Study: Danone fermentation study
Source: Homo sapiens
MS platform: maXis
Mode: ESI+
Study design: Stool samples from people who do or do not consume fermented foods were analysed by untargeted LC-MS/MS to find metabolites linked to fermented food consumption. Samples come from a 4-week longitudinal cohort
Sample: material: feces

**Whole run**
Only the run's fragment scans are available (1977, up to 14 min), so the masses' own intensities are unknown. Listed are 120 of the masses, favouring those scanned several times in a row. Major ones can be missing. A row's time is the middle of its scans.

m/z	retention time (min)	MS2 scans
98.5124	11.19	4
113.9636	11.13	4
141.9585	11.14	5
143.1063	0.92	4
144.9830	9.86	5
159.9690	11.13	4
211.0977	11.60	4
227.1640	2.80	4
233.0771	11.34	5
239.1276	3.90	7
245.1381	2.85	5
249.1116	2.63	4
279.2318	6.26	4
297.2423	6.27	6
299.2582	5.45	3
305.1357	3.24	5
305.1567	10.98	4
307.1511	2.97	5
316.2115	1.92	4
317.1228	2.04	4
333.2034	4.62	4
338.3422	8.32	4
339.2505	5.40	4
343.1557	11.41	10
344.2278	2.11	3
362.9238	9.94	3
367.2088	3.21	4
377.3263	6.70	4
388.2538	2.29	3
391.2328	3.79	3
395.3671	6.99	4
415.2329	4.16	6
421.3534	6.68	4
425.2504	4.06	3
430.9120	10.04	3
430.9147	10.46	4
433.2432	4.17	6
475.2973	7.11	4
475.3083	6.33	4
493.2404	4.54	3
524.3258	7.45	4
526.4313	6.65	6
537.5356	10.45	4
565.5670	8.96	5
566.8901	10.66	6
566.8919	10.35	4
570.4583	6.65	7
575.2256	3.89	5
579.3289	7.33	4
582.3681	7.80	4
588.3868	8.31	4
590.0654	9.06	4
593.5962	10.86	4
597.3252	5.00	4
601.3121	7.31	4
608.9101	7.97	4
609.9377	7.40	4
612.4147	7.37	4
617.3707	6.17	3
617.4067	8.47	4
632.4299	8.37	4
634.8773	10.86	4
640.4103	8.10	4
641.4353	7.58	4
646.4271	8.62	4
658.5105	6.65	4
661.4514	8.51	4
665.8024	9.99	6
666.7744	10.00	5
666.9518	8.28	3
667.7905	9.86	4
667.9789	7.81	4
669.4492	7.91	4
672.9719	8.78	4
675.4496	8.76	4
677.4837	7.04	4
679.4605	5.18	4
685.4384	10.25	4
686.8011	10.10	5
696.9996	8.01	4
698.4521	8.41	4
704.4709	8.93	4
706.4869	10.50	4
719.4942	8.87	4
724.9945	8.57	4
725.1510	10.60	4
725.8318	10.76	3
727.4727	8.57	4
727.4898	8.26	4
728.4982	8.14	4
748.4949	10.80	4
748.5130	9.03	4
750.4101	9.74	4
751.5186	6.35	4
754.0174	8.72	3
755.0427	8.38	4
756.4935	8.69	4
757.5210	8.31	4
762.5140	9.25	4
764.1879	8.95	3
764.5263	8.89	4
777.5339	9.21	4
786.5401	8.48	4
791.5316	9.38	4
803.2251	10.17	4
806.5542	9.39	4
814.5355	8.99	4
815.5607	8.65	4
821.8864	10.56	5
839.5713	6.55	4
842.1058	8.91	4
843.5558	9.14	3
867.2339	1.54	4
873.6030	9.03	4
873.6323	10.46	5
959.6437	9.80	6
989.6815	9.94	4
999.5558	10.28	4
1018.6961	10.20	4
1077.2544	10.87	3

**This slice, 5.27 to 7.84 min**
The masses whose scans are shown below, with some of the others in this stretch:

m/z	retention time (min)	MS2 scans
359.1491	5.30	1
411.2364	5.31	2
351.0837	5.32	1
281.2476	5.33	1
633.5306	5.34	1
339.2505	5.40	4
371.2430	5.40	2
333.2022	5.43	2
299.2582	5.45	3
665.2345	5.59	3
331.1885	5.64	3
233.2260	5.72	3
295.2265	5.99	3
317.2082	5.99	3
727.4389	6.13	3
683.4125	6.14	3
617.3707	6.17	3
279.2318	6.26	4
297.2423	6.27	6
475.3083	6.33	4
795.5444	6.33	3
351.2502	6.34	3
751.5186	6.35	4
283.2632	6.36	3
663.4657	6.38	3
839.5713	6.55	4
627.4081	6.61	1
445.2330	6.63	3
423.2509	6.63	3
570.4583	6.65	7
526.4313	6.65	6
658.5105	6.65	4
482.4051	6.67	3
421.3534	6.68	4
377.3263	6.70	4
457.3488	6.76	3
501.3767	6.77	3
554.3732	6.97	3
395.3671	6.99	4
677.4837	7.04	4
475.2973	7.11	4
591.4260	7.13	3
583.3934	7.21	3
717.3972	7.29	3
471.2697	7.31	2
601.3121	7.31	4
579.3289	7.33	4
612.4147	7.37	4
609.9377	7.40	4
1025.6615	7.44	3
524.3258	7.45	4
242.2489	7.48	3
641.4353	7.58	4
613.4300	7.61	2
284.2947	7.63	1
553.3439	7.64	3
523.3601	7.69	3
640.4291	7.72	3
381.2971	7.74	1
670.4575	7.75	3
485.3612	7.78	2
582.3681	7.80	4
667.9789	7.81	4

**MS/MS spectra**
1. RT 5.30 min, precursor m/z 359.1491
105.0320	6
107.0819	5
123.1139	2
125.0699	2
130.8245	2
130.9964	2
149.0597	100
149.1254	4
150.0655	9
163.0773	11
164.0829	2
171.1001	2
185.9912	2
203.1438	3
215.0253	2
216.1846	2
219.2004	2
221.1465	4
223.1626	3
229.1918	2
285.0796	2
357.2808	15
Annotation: [M+H]+ of C20H22O6; best candidate, uncertain: Triethylene glycol dibenzoate, O=C(OCCOCCOCCOC(=O)c1ccccc1)c1ccccc1. A better scan would help confirm this. (p = 0.64).
Chance of each structure for C20H22O6 [M+H]+:
  64% Triethylene glycol dibenzoate, O=C(OCCOCCOCCOC(=O)c1ccccc1)c1ccccc1
  36% other
Assigned peaks:
  149.0597 C9H9O2+

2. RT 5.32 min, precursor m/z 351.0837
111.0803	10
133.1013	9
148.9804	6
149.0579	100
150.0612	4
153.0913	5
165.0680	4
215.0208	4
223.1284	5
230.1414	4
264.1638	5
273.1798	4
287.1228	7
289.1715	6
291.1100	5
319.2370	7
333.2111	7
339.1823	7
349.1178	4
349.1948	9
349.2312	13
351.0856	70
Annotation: Ion formula probably C18H16NaO6+. (p = 0.86).
Assigned peaks:
  111.0803 C7H11O+
  133.1013 C10H13+
  149.0579 C7H10NaO2+
  351.0856 C18H16NaO6+ precursor

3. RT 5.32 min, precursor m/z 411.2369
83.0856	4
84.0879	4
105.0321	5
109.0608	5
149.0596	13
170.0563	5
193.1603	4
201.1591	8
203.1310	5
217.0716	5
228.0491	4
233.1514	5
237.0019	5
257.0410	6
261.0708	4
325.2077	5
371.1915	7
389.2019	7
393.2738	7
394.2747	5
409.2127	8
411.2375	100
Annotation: By mass alone: 83.0856 C6H11+. Formula: undetermined. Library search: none.

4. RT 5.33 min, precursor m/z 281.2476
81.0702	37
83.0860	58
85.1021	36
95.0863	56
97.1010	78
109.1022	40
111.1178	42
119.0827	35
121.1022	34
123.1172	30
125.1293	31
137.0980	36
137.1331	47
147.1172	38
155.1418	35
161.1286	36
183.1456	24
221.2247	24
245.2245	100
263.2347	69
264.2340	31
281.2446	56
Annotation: The ion is C18H33O2+. A better scan would help confirm this.

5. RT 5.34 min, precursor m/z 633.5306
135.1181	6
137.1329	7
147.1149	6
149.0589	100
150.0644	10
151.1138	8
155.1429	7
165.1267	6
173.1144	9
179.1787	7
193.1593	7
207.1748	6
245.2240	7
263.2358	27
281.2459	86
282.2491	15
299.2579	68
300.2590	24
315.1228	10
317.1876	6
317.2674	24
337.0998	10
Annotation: Ion formula probably C36H73O8+. (p = 0.67).
Assigned peaks:
  137.1329 C10H17+
  149.0589 C9H9O2+
  155.1429 C10H19O+
  165.1267 C11H17O+
  179.1787 C13H23+
  193.1593 C13H21O+
  207.1748 C14H23O+
  263.2358 C18H31O+
  281.2459 C18H33O2+
  299.2579 C18H35O3+
  317.2674 C18H37O4+

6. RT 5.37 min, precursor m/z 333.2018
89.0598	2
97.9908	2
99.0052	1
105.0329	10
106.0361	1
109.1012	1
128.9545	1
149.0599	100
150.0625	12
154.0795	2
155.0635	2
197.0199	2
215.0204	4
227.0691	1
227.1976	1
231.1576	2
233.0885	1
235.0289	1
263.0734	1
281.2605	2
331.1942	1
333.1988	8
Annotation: C18H30NaO4+; most likely C18H30O4 as [M+Na]+. No structure assigned. This ion alone may not settle the call. (p = 0.74).
Assigned peaks:
  105.0329 C7H5O+
  149.0599 C9H9O2+

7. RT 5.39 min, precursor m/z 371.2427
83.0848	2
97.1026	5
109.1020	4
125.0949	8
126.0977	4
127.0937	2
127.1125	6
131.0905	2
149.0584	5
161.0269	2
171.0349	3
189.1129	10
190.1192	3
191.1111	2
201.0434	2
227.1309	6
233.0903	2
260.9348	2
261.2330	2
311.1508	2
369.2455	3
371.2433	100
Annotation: Ion formula probably C20H35O6+. A better scan would help confirm this.

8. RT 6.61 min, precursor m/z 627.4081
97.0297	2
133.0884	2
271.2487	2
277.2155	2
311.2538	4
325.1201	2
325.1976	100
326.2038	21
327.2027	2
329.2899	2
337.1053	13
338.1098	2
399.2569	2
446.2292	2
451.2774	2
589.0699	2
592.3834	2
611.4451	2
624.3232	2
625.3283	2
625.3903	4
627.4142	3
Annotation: Ion formula probably C32H60NaO10+. (p = 0.87).
Assigned peaks:
  311.2538 C17H36NaO3+
  325.1976 C16H30NaO5+
  627.4142 C32H60NaO10+ precursor

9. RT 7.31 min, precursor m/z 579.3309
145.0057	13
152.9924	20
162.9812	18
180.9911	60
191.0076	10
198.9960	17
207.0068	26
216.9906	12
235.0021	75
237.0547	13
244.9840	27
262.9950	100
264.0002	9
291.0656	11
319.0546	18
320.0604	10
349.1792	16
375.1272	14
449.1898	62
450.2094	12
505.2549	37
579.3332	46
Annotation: Ion formula probably C28H52O10P+. A better scan would help confirm this.

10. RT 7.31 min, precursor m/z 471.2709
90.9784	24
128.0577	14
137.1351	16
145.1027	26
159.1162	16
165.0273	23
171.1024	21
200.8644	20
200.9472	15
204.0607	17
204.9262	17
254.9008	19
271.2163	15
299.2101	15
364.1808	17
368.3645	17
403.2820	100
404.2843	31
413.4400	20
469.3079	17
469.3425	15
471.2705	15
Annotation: Ion formula probably C26H40NaO6+.

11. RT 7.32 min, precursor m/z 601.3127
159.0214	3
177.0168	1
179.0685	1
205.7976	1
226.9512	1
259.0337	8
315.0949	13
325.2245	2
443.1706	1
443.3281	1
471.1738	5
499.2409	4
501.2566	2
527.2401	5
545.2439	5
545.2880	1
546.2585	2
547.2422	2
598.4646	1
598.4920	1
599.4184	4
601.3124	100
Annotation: C28H51NaO10P+; most likely C28H51O10P as [M+Na]+. No structure assigned. A better scan would help confirm this. (p = 0.79).
Assigned peaks:
  179.0685 C8H12NaO3+
  259.0337 C8H13NaO6P+
  315.0949 C12H21NaO6P+
  443.3281 C25H48O4P+
  471.1738 C20H33NaO9P+
  499.2409 C23H41NaO8P+
  501.2566 C23H43NaO8P+
  527.2401 C24H41NaO9P+ (loss of C4H10O)
  545.2880 C27H46O9P+
  601.3124 C28H51NaO10P+ precursor

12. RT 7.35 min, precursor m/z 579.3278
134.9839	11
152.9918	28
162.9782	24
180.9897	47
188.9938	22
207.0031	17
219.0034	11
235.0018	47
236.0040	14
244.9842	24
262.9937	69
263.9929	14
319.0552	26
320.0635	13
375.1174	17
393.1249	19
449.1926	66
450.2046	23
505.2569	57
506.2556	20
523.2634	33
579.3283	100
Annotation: Comes out with scan 11, and the two masses fit one molecule, C28H51O10P, as [M+Na]+ there and [M+H]+ here. That would make the ion C28H52O10P+.
Assigned peaks:
  134.9839 C3H4O4P+
  162.9782 C4H4O5P+
  180.9897 C4H6O6P+
  188.9938 C6H6O5P+
  244.9842 C8H6O7P+
  262.9937 C8H8O8P+
  320.0635 C12H17O8P+•
  449.1926 C20H34O9P+
  505.2569 C24H42O9P+ (loss of C4H10O)
  523.2634 C24H44O10P+ (loss of C4H8)
  579.3283 C28H52O10P+ precursor

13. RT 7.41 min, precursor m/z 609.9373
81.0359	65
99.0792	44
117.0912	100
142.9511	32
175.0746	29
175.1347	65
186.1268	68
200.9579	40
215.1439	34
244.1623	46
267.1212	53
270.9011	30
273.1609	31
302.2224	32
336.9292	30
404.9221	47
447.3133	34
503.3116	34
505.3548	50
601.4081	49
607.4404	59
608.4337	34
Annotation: By mass alone: 117.0912 C6H13O2+. Formula: undetermined. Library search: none.

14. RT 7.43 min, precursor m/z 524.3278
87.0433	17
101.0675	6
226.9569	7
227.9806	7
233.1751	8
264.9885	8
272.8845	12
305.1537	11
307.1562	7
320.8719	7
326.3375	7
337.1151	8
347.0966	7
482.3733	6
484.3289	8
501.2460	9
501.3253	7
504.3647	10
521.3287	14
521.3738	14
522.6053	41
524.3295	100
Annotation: By mass alone: 87.0433 C4H7O2+. Formula: undetermined. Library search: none.

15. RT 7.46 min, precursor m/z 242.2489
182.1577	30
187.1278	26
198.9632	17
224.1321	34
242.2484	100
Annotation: Ion formula probably C15H32NO+. A better scan would help confirm this.

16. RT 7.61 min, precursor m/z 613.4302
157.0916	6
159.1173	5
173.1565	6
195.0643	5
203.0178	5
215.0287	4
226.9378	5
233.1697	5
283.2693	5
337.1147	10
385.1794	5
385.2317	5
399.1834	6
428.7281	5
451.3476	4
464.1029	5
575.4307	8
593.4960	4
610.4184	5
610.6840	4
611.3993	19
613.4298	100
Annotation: Ion formula probably C32H62NaO9+. This ion alone may not settle the call.

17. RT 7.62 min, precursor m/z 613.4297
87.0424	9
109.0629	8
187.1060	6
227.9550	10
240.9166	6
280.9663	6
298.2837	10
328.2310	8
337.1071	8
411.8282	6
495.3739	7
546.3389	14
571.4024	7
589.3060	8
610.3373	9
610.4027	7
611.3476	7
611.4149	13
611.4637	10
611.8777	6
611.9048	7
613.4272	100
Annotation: Ion formula probably C32H62NaO9+. This ion alone may not settle the call.

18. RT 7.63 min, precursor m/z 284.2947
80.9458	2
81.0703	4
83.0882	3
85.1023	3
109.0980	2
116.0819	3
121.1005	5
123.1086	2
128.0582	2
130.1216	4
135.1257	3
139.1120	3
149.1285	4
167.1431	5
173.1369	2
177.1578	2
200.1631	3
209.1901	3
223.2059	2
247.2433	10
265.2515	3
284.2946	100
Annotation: Ion formula probably C18H38NO+.

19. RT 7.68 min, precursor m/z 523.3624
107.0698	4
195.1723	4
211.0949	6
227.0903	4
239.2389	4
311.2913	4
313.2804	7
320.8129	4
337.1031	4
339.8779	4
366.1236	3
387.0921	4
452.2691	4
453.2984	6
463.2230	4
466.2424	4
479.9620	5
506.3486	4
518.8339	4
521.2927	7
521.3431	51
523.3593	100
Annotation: Ion formula probably C30H51O7+. A better scan would help confirm this.

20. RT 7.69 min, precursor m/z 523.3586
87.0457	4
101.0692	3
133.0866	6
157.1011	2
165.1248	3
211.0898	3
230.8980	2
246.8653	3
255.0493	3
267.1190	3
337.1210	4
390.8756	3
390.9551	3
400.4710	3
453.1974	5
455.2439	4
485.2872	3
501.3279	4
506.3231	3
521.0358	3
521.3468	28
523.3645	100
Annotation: By mass alone: 157.1011 C12H13+, 133.0866 C6H13O3+. Often a marker: 133.0866 (polyethylene glycol unit); isomers are possible. Formula: undetermined. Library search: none.

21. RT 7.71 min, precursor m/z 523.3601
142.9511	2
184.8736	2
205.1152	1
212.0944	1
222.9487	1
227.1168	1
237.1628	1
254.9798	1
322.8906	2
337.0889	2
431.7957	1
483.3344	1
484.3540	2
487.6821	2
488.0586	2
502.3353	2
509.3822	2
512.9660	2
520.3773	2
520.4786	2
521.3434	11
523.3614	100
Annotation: Ion formula probably C30H51O7+. A better scan would help confirm this.

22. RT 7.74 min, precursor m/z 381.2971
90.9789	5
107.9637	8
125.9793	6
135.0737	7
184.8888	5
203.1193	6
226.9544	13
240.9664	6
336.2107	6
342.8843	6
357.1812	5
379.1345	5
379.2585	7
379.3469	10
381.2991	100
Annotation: Ion formula probably C21H42NaO4+. This ion alone may not settle the call.

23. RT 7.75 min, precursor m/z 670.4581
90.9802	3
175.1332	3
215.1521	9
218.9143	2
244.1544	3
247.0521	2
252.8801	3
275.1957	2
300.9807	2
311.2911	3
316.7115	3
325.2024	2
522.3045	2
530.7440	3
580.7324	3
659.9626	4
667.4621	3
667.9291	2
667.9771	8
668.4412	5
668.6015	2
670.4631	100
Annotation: Formula: undetermined. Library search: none.

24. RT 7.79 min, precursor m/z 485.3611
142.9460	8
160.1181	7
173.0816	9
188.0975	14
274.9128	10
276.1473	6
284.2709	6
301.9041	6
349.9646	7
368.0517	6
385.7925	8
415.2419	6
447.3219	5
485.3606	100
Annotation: Ion formula probably C29H50NaO4+. This ion alone may not settle the call.

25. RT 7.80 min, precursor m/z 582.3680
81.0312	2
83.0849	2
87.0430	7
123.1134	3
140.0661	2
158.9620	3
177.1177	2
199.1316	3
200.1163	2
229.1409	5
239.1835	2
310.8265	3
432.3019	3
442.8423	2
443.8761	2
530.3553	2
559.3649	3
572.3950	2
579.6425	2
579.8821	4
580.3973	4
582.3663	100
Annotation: By mass alone: 87.0430 C4H7O2+, 83.0849 C6H11+. Formula: undetermined. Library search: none.

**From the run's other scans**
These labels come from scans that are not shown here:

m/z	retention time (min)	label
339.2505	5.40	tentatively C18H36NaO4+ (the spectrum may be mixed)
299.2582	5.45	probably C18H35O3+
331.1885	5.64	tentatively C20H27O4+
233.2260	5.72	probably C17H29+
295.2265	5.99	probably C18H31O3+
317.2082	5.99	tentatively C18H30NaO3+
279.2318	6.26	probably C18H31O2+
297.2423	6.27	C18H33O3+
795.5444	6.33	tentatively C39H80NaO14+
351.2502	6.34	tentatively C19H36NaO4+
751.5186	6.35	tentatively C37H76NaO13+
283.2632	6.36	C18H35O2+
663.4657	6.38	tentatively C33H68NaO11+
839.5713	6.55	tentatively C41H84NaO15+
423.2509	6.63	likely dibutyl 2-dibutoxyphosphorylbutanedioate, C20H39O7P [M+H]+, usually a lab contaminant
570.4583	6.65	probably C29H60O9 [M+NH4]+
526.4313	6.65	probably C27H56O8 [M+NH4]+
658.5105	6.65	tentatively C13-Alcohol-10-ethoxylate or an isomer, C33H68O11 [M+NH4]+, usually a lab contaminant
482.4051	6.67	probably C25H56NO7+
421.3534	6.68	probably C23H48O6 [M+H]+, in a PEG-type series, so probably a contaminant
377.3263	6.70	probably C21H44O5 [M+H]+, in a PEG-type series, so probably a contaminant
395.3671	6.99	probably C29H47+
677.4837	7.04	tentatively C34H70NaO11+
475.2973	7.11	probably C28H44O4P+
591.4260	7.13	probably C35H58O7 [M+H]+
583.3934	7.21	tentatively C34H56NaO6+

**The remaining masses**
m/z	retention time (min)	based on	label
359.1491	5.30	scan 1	tentatively Triethylene glycol dibenzoate, C20H22O6 [M+H]+, usually a lab contaminant
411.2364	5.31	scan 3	unassigned
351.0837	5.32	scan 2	tentatively C18H16NaO6+
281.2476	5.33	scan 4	probably C18H33O2+
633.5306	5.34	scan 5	tentatively C36H73O8+
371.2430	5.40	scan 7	tentatively C20H35O6+
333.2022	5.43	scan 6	probably C18H30O4 [M+Na]+
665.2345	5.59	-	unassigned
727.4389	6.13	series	likely a PEG-type polymer or detergent, in a series with steps of C2H4O
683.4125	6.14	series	likely a PEG-type polymer or detergent, in a series with steps of C2H4O
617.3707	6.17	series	likely a PEG-type polymer or detergent, in a series with steps of C2H4O
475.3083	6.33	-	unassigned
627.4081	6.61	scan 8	tentatively C32H60NaO10+
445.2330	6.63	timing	probably [M+Na]+ of the molecule that gives 423.2509 (likely dibutyl 2-dibutoxyphosphorylbutanedioate), usually a lab contaminant
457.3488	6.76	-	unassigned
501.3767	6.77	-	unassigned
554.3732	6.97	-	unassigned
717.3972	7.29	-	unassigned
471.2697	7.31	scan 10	tentatively C26H40NaO6+
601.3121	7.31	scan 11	probably C28H51O10P [M+Na]+
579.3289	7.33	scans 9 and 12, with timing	probably [M+H]+ of the molecule that gives 601.3121 (C28H51O10P)
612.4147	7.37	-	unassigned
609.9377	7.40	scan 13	unassigned
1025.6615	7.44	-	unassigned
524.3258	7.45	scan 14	unassigned
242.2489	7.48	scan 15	tentatively C15H32NO+
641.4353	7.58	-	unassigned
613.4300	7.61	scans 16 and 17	tentatively C32H62NaO9+
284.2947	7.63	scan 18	tentatively C18H38NO+
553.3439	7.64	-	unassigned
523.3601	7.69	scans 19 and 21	tentatively C30H51O7+
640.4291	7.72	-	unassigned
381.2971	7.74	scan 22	tentatively C21H42NaO4+
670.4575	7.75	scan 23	unassigned
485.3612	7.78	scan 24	tentatively C29H50NaO4+
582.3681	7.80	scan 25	unassigned
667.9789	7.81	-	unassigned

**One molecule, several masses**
- At 6.63 min, 2 masses probably come from one molecule, likely dibutyl 2-dibutoxyphosphorylbutanedioate (C20H39O7P), usually a lab contaminant: 423.2509 [M+H]+ and 445.2330 [M+Na]+.
- At 7.31 min, 2 masses probably come from one molecule, C28H51O10P: 601.3121 [M+Na]+ and 579.3289 [M+H]+.